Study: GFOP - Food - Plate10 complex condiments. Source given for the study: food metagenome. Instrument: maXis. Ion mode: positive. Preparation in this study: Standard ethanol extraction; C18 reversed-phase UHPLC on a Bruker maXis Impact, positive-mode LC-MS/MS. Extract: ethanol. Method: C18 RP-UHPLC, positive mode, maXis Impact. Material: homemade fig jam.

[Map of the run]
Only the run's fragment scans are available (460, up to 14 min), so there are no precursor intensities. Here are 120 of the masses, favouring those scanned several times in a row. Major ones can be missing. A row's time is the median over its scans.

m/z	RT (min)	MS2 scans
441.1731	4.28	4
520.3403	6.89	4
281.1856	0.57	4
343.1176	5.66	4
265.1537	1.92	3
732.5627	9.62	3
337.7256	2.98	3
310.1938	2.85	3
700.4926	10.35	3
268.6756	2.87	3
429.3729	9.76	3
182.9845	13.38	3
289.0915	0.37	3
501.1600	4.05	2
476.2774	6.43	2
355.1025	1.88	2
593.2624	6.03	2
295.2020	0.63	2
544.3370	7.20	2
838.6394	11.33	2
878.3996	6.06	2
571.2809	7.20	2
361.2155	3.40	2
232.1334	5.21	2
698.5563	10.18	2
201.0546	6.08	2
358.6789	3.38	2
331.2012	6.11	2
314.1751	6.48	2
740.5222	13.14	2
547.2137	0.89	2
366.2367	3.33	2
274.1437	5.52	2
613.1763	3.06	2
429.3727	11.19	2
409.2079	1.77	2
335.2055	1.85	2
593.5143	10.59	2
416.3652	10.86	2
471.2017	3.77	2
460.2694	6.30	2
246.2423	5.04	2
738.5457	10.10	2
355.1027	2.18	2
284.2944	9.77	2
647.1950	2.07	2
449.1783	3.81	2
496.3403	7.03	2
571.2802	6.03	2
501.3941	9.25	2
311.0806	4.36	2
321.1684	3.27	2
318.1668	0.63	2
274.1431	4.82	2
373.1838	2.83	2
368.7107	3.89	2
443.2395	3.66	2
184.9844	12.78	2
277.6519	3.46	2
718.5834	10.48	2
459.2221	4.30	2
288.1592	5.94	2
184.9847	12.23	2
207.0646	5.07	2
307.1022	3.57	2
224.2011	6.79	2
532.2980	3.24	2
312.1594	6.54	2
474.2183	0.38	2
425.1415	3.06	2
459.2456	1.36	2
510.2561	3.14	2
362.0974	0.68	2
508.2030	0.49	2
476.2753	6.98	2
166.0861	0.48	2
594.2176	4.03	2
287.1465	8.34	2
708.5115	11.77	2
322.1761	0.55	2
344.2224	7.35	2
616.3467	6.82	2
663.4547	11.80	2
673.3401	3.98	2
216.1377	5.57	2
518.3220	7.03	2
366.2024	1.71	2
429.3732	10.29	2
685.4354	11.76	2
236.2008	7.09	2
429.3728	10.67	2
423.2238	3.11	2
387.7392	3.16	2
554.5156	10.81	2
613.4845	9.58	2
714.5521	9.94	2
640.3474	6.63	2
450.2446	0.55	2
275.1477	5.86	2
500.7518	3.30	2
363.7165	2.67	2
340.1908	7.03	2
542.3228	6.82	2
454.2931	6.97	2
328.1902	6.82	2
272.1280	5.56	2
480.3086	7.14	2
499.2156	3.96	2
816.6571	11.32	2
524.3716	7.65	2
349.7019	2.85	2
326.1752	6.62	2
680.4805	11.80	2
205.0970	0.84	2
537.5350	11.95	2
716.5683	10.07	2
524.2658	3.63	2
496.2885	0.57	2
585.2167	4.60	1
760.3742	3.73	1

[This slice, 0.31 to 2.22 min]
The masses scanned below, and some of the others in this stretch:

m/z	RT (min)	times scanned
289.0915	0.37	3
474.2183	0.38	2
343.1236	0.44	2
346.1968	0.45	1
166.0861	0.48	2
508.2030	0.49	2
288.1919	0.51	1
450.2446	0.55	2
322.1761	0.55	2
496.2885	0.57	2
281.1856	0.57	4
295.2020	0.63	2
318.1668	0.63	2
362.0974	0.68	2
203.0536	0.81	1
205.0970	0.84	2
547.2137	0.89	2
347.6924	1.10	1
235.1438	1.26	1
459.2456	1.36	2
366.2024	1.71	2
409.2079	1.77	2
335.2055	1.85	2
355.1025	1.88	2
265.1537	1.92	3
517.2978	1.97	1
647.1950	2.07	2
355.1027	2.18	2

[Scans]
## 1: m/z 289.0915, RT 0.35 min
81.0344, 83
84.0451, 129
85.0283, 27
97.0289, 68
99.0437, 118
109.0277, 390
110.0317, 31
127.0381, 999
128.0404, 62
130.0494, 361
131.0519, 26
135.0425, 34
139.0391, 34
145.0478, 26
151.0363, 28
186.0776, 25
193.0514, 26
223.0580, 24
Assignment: Ion formula C12H17O8+; adduct and structure open. A better scan would help confirm this. Estimated probability 0.92.

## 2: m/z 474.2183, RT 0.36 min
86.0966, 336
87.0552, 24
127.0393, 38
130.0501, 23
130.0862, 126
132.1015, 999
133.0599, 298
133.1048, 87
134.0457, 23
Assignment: By mass alone: 130.0862 C6H12NO2+, 86.0966 C5H12N+. Possible markers: 86.0966 (leucine or isoleucine immonium).

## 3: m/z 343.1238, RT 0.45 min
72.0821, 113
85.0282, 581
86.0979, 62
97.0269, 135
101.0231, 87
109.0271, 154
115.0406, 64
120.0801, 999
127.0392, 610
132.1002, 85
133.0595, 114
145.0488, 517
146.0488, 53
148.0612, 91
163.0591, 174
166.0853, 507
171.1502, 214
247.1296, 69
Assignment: Mass differences fit C6H12O6 to 163.0591. By mass alone: 127.0392 C6H7O3+, 120.0801 C8H10N+, 101.0231 C4H5O3+, 85.0282 C4H5O2+. Possible markers: 120.0801 (phenylalanine immonium).

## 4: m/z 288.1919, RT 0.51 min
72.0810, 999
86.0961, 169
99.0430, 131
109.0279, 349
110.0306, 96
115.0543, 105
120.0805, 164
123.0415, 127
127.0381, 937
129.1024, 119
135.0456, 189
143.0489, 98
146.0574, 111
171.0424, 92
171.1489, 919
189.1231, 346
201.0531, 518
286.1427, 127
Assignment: By mass alone: 129.1024 C6H13N2O+, 120.0805 C8H10N+, 86.0961 C5H12N+, 72.0810 C4H10N+. Possible markers: 120.0805 (phenylalanine immonium), 86.0961 (leucine or isoleucine immonium).

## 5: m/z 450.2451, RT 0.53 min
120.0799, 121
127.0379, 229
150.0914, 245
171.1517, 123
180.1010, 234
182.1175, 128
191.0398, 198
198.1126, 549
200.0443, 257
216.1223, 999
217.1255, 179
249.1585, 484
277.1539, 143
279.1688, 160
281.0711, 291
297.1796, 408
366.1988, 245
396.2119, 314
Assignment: Mass differences fit 3 H2O to 396.2119. By mass alone: 150.0914 C9H12NO+, 120.0799 C8H10N+.

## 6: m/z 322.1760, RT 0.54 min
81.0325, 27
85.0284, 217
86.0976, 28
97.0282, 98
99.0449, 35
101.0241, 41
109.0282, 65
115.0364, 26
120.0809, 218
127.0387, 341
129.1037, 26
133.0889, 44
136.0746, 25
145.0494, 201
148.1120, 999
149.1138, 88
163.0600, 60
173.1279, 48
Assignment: Formula candidates: C16H24N3O4+ 0.52. The first would be C16H23N3O4 as [M+H]+. By mass alone: 148.1120 C10H14N+, 120.0809 C8H10N+, 85.0284 C4H5O2+. Possible markers: 120.0809 (phenylalanine immonium).

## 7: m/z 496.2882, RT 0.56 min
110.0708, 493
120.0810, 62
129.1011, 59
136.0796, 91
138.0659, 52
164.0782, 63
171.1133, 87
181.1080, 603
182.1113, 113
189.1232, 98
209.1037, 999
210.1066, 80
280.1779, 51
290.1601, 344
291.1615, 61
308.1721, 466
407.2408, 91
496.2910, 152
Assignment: Ion C22H38N7O6+, likely [M+H]+ of C22H37N7O6; structure open. Estimated probability 0.78. Class: Polypeptides.
Structure candidates for C22H37N7O6 [M+H]+, most likely first: CC(NC(=O)C(NC(=O)C(NC(=O)C(C)NC(=O)C(N)Cc1cnc[nH]1)C(C)C)C(C)C)C(=O)O (in silico) (15%); not listed (85%)

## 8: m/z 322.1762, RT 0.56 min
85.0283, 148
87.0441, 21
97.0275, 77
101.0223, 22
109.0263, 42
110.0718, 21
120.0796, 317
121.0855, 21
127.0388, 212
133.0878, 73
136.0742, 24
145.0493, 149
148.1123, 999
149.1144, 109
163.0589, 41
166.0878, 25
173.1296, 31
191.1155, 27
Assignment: Formula candidates: C16H24N3O4+ 0.58. The first would be C16H23N3O4 as [M+H]+. By mass alone: 148.1123 C10H14N+, 127.0388 C6H7O3+, 120.0796 C8H10N+, 85.0283 C4H5O2+. Possible markers: 120.0796 (phenylalanine immonium).

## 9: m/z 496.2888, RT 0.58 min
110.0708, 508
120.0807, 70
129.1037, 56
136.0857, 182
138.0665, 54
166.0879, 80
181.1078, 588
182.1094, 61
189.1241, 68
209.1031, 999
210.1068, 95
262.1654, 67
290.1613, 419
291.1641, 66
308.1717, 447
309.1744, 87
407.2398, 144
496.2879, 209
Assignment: Ion C22H38N7O6+, likely [M+H]+ of C22H37N7O6; structure open. Estimated probability 0.78. Class: Polypeptides.
Structure candidates for C22H37N7O6 [M+H]+, most likely first: CC(NC(=O)C(NC(=O)C(NC(=O)C(C)NC(=O)C(N)Cc1cnc[nH]1)C(C)C)C(C)C)C(=O)O (in silico) (15%); not listed (85%)

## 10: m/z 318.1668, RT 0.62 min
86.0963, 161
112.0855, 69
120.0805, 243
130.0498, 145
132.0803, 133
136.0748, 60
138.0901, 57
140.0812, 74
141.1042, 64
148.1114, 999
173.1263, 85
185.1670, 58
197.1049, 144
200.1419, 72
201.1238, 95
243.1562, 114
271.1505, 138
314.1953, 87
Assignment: Best ion formula, uncertain: C13H24N3O6+. The call may need more than this one scan. Estimated probability 0.71.

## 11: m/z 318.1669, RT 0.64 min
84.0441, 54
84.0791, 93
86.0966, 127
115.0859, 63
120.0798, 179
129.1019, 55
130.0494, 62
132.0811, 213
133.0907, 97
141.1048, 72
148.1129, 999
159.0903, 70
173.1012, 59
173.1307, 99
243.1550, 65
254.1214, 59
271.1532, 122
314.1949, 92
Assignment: Best ion formula, uncertain: C13H24N3O6+. The call may need more than this one scan.

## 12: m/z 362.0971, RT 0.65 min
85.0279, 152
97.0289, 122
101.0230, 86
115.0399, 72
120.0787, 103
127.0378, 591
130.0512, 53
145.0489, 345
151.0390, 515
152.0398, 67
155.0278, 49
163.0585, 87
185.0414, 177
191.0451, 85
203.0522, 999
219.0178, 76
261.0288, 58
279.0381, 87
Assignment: By mass alone: 101.0230 C4H5O3+, 97.0289 C5H5O2+, 85.0279 C4H5O2+.

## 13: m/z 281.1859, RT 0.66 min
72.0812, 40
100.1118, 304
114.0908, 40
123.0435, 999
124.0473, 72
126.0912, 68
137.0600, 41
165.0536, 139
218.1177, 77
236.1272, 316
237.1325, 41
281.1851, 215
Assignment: Ion C15H25N2O3+, likely [M+H]+ of C15H24N2O3; structure open. Estimated probability 0.96. Class: Phenols.

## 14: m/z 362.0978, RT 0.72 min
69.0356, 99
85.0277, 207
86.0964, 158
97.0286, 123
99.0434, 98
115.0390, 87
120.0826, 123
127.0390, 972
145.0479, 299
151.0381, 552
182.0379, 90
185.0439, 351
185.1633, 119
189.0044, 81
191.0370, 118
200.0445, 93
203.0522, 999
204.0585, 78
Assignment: Formula candidates: C16H16N3O7+ 0.62. The first would be C16H15N3O7 as [M+H]+. By mass alone: 127.0390 C6H7O3+, 115.0390 C5H7O3+, 97.0286 C5H5O2+, 86.0964 C5H12N+, 85.0277 C4H5O2+. Possible markers: 86.0964 (leucine or isoleucine immonium).

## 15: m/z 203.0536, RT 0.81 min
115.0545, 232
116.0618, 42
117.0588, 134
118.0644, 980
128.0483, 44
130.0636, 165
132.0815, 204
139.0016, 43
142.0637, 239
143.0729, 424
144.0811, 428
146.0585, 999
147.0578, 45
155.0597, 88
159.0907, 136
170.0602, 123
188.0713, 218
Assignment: Best ion formula, uncertain: C6H12NaO6+. Possibly formed in the source. Much of the strong signal is not assigned to this ion.

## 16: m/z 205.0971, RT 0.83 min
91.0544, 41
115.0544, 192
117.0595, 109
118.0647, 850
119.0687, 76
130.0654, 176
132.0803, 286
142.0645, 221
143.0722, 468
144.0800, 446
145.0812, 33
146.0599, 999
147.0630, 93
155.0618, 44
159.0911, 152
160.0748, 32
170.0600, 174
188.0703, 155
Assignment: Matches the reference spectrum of Tryptophan. Formula C11H12N2O2, ion [M+H]+, structure NC(Cc1c[nH]c2ccccc12)C(=O)O.

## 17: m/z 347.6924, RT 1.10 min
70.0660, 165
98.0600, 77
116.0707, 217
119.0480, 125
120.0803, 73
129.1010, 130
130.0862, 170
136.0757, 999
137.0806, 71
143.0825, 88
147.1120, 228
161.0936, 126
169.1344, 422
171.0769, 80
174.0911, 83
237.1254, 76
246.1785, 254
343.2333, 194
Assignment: By mass alone: 147.1120 C6H15N2O2+, 136.0757 C8H10NO+, 130.0862 C6H12NO2+, 116.0707 C5H10NO2+, 98.0600 C5H8NO+. Possible markers: 136.0757 (tyrosine immonium).

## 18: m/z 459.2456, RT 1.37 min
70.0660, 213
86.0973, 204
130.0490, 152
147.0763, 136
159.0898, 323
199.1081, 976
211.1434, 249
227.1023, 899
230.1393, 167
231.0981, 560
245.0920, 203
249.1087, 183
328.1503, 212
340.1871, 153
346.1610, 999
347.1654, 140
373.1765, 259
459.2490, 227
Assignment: Ion C20H35N4O8+, likely [M+H]+ of C20H34N4O8; structure open. Estimated probability 0.98. Class: Polypeptides.
Structure candidates for C20H34N4O8 [M+H]+, most likely first: CCC(C)C(N)C(=O)N1CCCC1C(=O)NC(CCC(=O)O)C(=O)NC(C(=O)O)C(C)O (in silico) (13%); CC(C)CC(N)C(=O)N1CCCC1C(=O)NC(CCC(=O)O)C(=O)NC(C(=O)O)C(C)O (in silico) (4%); not listed (83%)

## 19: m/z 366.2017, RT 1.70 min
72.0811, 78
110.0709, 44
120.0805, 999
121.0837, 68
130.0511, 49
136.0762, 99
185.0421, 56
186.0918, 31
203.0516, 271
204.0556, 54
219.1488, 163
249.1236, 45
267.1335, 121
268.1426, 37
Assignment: Tentatively Thr-Phe-Val, CC(C)C(NC(=O)C(Cc1ccccc1)NC(=O)C(N)C(C)O)C(=O)O or a related isomer (C18H27N3O5, [M+H]+). Estimated probability 0.52.

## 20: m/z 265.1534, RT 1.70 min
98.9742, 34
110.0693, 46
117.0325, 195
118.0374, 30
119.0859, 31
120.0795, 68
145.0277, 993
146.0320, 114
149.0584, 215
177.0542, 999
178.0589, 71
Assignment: Feruloylputrescine, C14H20N2O3, [M+H]+, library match (level 2). SMILES c1cc(O)c(OC)cc1C=CC(=O)NCCCCN

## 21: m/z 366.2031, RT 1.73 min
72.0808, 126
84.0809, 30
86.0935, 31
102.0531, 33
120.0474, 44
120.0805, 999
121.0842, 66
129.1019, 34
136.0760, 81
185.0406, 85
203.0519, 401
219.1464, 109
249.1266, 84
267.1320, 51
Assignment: Tentatively Thr-Phe-Val, CC(C)C(NC(=O)C(Cc1ccccc1)NC(=O)C(N)C(C)O)C(=O)O or a related isomer (C18H27N3O5, [M+H]+). Estimated probability 0.52.

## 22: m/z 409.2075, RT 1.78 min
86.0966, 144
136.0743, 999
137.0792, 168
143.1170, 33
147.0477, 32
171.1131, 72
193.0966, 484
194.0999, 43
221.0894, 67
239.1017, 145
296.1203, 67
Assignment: Ion C19H29N4O6+, likely [M+H]+ of C19H28N4O6; structure open. Estimated probability 1.00. Class: Polypeptides.

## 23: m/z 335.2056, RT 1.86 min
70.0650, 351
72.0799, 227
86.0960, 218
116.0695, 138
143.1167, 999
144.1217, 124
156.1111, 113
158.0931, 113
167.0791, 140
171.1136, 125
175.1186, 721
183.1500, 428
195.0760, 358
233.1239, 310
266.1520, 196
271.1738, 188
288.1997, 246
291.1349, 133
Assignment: By mass alone: 116.0695 C5H10NO2+, 86.0960 C5H12N+, 72.0799 C4H10N+, 70.0650 C4H8N+. Possible markers: 86.0960 (leucine or isoleucine immonium), 70.0650 (proline immonium).

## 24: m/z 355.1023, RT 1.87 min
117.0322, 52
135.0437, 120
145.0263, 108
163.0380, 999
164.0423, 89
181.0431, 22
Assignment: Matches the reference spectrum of Chlorogenic Acid. Formula C16H18O9, ion [M+H]+, structure C1(O)CC(O)(C(=O)O)CC(OC(=O)C=Cc2ccc(O)c(O)c2)C1O. Alternative with the same formula: Cryptochlorogenic acid (O=C(C=Cc1ccc(O)c(O)c1)OC1C(O)CC(O)(C(=O)O)CC1O). Class: Organooxygen compounds.

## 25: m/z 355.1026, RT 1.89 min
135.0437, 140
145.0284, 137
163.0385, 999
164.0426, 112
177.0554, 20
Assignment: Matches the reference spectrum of Chlorogenic Acid. Formula C16H18O9, ion [M+H]+, structure O=C(C=Cc1ccc(O)c(O)c1)OC1CC(O)(C(=O)O)CC(O)C1O. Ambiguous: Cryptochlorogenic acid (O=C(C=Cc1ccc(O)c(O)c1)OC1C(O)CC(O)(C(=O)O)CC1O) fits too. (Organic oxygen compounds / Organooxygen compounds)

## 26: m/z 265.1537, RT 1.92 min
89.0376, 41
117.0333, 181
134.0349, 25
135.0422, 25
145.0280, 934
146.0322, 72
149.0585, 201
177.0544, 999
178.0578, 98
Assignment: Putatively Feruloylputrescine (C14H20N2O3, [M+H]+): COc1cc(C=CC(=O)NCCCCN)ccc1O. Class: Phenylpropanoids and polyketides > Cinnamic acids and derivatives.

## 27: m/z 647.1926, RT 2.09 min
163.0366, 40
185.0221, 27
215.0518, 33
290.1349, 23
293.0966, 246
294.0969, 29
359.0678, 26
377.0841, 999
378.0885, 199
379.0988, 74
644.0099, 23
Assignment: Ion C29H36NaO15+, likely [M+Na]+ of C29H36O15; structure open. Estimated probability 0.70.

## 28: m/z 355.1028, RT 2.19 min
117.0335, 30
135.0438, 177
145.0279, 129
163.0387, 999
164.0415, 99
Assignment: Chlorogenic Acid, C16H18O9, [M+H]+, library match (level 2). SMILES O=C(C=Cc1ccc(O)c(O)c1)OC1CC(O)(C(=O)O)CC(O)C1O The isomer Cryptochlorogenic acid (O=C(C=Cc1ccc(O)c(O)c1)OC1C(O)CC(O)(C(=O)O)CC1O) fits about as well. (Organic oxygen compounds / Organooxygen compounds)

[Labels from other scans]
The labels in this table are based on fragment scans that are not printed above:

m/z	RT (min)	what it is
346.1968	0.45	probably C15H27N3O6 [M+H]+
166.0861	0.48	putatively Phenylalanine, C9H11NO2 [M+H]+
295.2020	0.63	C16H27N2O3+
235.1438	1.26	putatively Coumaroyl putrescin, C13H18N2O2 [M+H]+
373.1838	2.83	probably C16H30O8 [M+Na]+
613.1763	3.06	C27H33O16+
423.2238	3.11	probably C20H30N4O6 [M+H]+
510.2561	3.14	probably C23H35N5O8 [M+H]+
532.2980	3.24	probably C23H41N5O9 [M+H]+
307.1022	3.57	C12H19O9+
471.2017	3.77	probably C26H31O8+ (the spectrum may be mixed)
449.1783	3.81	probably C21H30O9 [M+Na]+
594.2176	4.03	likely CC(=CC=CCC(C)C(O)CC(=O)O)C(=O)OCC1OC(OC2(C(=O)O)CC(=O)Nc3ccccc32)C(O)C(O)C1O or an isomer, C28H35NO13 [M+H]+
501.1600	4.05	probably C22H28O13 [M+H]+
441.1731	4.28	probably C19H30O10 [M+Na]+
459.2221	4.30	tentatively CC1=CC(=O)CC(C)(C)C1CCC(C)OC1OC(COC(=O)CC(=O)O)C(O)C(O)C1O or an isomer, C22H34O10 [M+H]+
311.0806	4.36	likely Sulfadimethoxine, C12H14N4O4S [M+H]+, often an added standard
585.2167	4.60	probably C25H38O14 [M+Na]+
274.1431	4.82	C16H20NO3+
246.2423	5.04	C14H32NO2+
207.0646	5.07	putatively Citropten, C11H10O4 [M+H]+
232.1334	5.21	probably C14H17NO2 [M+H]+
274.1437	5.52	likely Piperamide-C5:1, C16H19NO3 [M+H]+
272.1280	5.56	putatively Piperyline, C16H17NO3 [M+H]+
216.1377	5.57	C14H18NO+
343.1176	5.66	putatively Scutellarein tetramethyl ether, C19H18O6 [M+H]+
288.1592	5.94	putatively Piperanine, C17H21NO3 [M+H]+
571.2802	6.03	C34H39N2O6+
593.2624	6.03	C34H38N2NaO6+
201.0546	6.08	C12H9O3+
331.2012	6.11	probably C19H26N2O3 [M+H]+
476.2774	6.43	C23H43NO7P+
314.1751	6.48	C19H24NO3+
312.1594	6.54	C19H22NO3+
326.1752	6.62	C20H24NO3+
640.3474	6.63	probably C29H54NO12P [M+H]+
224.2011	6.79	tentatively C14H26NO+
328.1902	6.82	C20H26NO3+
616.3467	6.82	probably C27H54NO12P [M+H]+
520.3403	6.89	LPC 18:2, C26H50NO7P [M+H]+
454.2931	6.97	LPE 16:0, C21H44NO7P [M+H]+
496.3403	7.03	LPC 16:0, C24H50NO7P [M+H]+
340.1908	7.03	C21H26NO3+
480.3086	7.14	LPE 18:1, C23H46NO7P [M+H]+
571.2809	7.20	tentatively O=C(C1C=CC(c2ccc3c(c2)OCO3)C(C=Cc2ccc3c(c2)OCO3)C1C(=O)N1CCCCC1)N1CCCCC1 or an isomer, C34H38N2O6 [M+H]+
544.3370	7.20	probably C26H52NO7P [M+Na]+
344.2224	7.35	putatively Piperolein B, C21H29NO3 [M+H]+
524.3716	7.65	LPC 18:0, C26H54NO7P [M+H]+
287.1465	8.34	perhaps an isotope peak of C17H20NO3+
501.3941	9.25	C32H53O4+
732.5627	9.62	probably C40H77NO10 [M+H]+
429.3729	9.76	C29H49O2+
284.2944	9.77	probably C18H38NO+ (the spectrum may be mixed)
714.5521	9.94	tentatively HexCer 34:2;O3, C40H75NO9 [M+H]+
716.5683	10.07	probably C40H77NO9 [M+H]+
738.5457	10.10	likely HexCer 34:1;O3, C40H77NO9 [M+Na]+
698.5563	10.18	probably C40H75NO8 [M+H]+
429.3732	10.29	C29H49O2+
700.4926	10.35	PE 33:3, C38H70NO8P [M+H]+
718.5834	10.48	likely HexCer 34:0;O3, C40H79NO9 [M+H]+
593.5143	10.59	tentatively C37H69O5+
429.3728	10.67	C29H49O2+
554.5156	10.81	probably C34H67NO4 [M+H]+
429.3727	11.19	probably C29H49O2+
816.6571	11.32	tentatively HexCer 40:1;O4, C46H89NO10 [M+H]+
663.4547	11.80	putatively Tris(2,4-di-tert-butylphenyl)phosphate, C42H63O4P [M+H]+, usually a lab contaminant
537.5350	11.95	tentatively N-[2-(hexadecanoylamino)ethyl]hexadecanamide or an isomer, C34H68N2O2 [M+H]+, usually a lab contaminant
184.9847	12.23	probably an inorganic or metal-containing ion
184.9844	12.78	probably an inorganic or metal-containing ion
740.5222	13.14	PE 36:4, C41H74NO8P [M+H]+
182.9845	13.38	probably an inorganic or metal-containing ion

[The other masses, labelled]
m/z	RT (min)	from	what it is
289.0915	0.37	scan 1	probably C12H17O8+
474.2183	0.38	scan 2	unknown
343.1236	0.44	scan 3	unknown
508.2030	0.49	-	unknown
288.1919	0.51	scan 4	unknown
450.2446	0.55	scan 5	unknown
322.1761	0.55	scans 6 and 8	unknown
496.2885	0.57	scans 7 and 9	probably C22H37N7O6 [M+H]+
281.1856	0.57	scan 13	probably C15H24N2O3 [M+H]+
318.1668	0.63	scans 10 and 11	tentatively C13H24N3O6+
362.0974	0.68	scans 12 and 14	unknown
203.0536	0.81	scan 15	tentatively C6H12NaO6+ (the spectrum may be mixed)
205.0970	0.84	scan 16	putatively Tryptophan, C11H12N2O2 [M+H]+
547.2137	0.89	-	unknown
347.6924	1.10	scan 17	unknown
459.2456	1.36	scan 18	probably C20H34N4O8 [M+H]+
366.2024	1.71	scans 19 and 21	tentatively Thr-Phe-Val or an isomer, C18H27N3O5 [M+H]+
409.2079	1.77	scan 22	probably C19H28N4O6 [M+H]+
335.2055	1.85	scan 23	unknown
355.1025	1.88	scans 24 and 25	putatively Chlorogenic Acid or an isomer, C16H18O9 [M+H]+
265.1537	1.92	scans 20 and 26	putatively Feruloylputrescine, C14H20N2O3 [M+H]+
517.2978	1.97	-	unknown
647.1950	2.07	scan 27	probably C29H36O15 [M+Na]+
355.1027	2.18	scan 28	putatively Chlorogenic Acid or an isomer, C16H18O9 [M+H]+
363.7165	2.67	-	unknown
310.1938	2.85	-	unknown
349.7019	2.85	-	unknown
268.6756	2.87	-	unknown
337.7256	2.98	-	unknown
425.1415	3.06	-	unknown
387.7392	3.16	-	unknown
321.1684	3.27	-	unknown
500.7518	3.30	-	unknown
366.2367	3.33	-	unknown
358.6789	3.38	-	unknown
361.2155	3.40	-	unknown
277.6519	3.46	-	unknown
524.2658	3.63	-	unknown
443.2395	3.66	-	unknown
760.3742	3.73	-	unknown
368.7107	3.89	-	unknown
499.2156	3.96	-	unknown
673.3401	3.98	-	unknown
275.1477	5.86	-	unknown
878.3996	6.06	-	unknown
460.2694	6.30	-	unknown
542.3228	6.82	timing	probably [M+Na]+ of the molecule that gives 520.3403 (LPC 18:2)
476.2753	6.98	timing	probably [M+Na]+ of the molecule that gives 454.2931 (LPE 16:0)
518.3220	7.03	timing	probably [M+Na]+ of the molecule that gives 496.3403 (LPC 16:0)
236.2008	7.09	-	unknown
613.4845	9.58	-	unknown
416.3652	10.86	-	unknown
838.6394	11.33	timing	probably [M+Na]+ of the molecule that gives 816.6571 (tentatively HexCer 40:1;O4)
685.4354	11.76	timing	probably [M+Na]+ of the molecule that gives 663.4547 (putatively Tris(2,4-di-tert-butylphenyl)phosphate), usually a lab contaminant
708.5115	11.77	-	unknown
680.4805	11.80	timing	probably [M+NH4]+ of the molecule that gives 663.4547 (putatively Tris(2,4-di-tert-butylphenyl)phosphate), usually a lab contaminant

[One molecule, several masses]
- At 6.89 min, 2 masses probably come from one molecule, LPC 18:2 (C26H50NO7P): 520.3403 [M+H]+ and 542.3228 [M+Na]+.
- At 6.97 min, 2 masses probably come from one molecule, LPE 16:0 (C21H44NO7P): 454.2931 [M+H]+ and 476.2753 [M+Na]+.
- At 7.03 min, 2 masses probably come from one molecule, LPC 16:0 (C24H50NO7P): 496.3403 [M+H]+ and 518.3220 [M+Na]+.
- At 11.32 min, 2 masses probably come from one molecule, tentatively HexCer 40:1;O4 (C46H89NO10): 816.6571 [M+H]+ and 838.6394 [M+Na]+.
- At 11.80 min, 3 masses probably come from one molecule, putatively Tris(2,4-di-tert-butylphenyl)phosphate (C42H63O4P), usually a lab contaminant: 663.4547 [M+H]+, 685.4354 [M+Na]+ and 680.4805 [M+NH4]+.